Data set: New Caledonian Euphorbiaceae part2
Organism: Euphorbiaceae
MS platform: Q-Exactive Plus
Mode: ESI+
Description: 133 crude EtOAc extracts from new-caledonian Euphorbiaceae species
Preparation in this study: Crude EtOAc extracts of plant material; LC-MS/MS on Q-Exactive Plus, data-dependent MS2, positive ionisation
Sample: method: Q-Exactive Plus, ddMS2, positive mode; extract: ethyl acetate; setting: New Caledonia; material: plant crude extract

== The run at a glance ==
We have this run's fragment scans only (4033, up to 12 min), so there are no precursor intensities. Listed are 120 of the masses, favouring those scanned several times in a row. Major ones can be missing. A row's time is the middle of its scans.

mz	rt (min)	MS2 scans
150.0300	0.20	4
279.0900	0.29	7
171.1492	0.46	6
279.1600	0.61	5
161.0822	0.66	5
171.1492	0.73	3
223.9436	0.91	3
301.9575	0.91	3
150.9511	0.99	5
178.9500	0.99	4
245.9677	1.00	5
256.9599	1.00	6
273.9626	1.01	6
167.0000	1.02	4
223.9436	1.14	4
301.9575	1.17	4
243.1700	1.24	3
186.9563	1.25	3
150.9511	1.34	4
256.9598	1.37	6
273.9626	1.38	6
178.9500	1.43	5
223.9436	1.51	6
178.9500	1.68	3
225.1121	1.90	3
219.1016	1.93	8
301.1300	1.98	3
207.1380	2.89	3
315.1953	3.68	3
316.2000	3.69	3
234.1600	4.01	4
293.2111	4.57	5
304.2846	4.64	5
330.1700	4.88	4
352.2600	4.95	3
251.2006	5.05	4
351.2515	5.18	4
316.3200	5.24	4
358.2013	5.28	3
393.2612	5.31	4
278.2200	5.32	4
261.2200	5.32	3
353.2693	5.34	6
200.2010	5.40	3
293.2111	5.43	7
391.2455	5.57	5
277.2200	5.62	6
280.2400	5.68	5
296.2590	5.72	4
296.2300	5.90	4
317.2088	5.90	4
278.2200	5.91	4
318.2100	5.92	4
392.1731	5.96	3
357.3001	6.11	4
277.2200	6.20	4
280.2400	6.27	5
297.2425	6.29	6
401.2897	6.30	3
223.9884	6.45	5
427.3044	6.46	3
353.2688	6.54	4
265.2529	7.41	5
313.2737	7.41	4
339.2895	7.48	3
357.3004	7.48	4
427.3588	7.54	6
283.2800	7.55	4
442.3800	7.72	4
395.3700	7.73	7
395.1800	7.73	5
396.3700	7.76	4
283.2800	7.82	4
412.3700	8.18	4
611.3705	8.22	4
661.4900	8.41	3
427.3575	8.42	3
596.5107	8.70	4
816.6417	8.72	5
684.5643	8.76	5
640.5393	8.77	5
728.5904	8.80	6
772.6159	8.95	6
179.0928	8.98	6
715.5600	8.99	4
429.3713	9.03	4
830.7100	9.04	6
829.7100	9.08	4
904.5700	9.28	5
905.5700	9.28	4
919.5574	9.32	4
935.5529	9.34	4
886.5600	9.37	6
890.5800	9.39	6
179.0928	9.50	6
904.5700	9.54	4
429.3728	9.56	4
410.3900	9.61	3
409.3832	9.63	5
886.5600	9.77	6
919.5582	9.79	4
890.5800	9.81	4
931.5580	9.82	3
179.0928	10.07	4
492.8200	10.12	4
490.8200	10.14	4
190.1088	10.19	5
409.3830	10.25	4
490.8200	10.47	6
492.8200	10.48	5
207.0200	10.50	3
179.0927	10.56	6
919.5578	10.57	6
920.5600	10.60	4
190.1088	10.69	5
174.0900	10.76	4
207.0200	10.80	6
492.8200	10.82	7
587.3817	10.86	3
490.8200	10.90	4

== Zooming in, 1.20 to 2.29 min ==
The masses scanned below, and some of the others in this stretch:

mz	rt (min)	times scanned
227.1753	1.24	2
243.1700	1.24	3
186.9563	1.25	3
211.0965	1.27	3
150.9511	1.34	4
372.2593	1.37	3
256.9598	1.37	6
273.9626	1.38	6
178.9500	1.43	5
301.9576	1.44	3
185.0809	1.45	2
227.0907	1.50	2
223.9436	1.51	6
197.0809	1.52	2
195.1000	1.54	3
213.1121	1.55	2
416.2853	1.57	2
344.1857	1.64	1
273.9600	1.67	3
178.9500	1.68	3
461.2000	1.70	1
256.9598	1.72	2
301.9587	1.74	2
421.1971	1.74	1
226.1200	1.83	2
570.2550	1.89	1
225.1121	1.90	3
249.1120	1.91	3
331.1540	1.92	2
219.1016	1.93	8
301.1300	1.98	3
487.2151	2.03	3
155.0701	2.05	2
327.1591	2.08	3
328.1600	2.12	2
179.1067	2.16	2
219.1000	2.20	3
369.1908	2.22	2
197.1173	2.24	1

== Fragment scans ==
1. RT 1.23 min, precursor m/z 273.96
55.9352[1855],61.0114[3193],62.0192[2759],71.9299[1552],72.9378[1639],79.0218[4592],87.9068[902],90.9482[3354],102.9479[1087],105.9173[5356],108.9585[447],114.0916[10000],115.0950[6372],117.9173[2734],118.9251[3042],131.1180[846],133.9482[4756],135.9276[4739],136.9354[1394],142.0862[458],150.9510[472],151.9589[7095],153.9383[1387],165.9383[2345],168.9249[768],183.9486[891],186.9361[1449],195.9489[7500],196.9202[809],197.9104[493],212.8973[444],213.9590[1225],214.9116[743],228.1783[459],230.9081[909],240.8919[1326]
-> Reads as inorganic or metal-containing ion.

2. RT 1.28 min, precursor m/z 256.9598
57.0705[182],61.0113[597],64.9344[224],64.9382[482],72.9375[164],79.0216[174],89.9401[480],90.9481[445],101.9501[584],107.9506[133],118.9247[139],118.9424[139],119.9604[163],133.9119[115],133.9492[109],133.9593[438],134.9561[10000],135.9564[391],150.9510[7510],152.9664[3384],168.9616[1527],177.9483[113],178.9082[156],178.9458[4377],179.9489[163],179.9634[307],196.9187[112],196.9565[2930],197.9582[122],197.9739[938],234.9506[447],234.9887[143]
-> Reads as inorganic or metal-containing ion.

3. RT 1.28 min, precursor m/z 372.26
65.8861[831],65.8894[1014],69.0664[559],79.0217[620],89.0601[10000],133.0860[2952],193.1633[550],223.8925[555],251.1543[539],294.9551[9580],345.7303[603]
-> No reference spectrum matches. No confident formula. Low-mass fragments fit 89.0601 C4H9O2+.

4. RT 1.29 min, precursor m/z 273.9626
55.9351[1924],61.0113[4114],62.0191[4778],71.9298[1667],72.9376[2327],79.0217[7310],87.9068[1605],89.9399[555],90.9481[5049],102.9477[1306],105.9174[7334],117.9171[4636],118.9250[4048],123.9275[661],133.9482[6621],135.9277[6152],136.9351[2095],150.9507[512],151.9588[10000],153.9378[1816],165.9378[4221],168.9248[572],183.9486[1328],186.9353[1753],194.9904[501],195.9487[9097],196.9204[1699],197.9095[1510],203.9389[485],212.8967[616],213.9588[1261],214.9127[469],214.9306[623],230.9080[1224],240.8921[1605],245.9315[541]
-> Reads as inorganic or metal-containing ion.

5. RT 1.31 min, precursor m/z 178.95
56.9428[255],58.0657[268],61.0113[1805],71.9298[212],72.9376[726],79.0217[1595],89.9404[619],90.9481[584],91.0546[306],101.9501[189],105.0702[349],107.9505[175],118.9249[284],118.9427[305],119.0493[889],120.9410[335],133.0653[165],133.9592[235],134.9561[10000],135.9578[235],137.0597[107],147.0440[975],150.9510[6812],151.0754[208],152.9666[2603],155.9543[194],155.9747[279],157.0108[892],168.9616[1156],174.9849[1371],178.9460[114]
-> Reads as inorganic or metal-containing ion.

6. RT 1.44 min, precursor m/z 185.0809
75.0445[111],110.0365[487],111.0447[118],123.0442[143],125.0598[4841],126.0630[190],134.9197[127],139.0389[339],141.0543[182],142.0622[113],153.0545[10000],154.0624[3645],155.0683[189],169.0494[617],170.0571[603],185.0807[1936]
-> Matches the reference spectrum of 3,4,5-Trimethoxyphenol. Formula C9H12O4, ion [M+H]+, structure COc1cc(O)cc(OC)c1OC. Compound class: Benzenoids / Phenols.

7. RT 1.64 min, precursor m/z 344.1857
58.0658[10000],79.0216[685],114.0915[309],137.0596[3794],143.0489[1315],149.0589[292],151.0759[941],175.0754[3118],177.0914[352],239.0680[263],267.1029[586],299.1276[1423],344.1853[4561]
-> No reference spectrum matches. No confident formula. Low-mass fragments fit 151.0759 C9H11O2+, 143.0489 C10H7O+.

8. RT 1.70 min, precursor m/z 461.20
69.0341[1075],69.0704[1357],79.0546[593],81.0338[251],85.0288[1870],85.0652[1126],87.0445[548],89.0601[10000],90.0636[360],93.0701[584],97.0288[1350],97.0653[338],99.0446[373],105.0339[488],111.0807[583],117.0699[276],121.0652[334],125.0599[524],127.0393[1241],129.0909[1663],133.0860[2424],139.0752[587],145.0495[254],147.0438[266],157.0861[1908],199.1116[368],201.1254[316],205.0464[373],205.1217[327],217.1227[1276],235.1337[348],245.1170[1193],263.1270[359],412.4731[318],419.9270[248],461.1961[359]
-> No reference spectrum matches. No confident formula. Low-mass fragments fit 157.0861 C8H13O3+, 129.0909 C7H13O2+, 89.0601 C4H9O2+, 85.0288 C4H5O2+, 69.0704 C5H9+.

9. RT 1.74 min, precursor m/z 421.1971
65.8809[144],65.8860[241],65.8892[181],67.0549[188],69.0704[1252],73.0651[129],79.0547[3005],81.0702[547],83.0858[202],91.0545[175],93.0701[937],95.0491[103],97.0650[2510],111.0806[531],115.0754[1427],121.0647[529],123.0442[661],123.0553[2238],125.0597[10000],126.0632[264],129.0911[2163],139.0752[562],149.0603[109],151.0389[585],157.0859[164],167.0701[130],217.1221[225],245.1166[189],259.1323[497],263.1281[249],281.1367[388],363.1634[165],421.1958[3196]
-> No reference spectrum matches. No confident formula. Low-mass fragments fit 129.0911 C7H13O2+, 125.0597 C7H9O2+, 123.0553 C6H7N2O+, 97.0650 C6H9O+, 79.0547 C6H7+.

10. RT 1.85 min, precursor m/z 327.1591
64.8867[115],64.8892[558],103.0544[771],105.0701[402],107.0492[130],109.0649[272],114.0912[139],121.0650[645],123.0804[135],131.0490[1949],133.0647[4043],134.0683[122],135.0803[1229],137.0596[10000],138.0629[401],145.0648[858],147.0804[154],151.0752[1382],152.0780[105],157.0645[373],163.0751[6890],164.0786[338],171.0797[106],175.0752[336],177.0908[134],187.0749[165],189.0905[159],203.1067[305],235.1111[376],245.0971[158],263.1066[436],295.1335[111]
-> Putatively Secoisolariciresinol (C20H26O6, [M+H-2H2O]+): c1c(CC(CO)C(CO)Cc2ccc(O)c(OC)c2)ccc(O)c1OC. Compound class: Lignans, neolignans and related compounds / Dibenzylbutane lignans.

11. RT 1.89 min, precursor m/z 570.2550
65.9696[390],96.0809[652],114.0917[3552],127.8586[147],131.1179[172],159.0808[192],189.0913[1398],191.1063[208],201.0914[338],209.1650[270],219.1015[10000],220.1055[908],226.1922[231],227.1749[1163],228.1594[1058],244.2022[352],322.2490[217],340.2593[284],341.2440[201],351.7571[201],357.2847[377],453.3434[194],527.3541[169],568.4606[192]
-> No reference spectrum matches. No confident formula. Low-mass fragments fit 114.0917 C6H12NO+, 96.0809 C6H10N+.

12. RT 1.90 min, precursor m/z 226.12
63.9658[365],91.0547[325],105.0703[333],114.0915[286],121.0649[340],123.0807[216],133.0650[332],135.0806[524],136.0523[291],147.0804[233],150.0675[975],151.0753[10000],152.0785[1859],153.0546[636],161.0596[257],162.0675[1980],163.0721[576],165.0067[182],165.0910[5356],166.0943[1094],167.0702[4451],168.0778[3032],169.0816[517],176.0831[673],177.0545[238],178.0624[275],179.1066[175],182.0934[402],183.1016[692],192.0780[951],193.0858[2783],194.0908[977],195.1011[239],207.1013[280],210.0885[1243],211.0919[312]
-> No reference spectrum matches. No confident formula. Low-mass fragments fit 153.0546 C8H9O3+, 135.0806 C9H11O+.

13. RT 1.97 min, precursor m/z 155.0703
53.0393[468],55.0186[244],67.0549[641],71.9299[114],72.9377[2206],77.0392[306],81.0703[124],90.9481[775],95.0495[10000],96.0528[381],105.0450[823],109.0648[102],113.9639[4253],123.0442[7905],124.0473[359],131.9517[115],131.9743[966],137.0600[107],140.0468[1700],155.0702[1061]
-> C8H10O3, seen as [M+H]+. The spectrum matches Hydroxytyrosol, OCCc1ccc(O)c(O)c1 (MSI level 2). (Phenols)

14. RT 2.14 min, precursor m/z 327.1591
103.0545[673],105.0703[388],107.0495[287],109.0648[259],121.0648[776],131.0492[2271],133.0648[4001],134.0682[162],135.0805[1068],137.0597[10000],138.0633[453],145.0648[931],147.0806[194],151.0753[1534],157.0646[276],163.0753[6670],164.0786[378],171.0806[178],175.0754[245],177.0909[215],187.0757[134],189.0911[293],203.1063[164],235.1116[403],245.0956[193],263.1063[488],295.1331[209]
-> Secoisolariciresinol, C20H26O6, [M+H-2H2O]+, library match (level 2). SMILES COc1cc(CC(CO)C(CO)Cc2ccc(O)c(OC)c2)ccc1O. Belongs to Lignans, neolignans and related compounds / Dibenzylbutane lignans.

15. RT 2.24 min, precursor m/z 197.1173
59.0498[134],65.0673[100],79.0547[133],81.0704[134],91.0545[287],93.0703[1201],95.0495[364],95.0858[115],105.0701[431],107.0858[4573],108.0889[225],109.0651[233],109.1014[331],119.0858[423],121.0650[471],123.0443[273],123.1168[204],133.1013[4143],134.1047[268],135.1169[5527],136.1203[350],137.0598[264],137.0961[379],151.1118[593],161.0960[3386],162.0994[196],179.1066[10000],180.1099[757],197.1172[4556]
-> C11H16O3, seen as [M+H]+. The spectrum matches Loliolide, CC1(C)CC(O)CC2(C)OC(=O)C=C12 (MSI level 2). No standard was run, so an isomer is possible. (Organoheterocyclic compounds > Benzofurans)

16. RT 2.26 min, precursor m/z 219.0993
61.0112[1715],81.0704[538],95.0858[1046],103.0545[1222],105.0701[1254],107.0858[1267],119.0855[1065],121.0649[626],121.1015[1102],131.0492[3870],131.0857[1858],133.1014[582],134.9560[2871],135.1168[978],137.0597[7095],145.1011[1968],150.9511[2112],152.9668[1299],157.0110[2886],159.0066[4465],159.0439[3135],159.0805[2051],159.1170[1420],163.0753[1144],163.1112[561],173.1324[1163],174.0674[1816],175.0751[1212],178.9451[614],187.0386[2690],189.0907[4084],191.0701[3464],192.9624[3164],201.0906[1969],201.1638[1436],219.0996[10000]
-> Comes out with scan 15, and together they fit one molecule, C11H16O3, as [M+H]+ there and [M+Na]+ here. From this scan alone: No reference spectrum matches. No confident formula. Low-mass fragments fit 135.1168 C10H15+, 119.0855 C9H11+, 107.0858 C8H11+, 105.0701 C8H9+, 95.0858 C7H11+.

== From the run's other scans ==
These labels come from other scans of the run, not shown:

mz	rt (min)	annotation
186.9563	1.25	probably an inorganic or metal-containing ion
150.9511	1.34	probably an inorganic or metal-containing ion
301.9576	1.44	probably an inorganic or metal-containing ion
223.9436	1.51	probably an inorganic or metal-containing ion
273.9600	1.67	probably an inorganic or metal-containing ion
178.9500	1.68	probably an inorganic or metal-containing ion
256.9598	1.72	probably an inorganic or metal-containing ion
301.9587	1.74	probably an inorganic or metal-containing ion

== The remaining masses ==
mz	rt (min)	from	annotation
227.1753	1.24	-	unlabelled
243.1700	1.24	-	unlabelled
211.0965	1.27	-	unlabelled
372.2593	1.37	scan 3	unlabelled
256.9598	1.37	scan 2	probably an inorganic or metal-containing ion
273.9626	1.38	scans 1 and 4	probably an inorganic or metal-containing ion
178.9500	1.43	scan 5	probably an inorganic or metal-containing ion
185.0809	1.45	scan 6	putatively 3,4,5-Trimethoxyphenol, C9H12O4 [M+H]+
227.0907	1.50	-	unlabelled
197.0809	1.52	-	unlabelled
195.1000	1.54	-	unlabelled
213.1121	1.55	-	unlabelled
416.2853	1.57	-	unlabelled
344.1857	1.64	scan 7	unlabelled
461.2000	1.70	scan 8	unlabelled
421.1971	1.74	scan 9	unlabelled
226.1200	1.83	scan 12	unlabelled
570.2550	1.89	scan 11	unlabelled
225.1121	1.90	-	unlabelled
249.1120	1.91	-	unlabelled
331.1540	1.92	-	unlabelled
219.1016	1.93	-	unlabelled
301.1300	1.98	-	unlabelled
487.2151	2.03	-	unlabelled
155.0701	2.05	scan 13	putatively Hydroxytyrosol, C8H10O3 [M+H]+
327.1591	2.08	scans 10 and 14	putatively Secoisolariciresinol, C20H26O6 [M+H-2H2O]+
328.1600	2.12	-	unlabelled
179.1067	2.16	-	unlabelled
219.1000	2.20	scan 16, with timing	probably [M+Na]+ of the molecule that gives 197.1173 (putatively Loliolide)
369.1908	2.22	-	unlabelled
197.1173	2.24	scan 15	putatively Loliolide, C11H16O3 [M+H]+

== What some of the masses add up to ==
- At 2.24 min, 2 masses probably come from one molecule, putatively Loliolide (C11H16O3): 197.1173 [M+H]+ and 219.1000 [M+Na]+.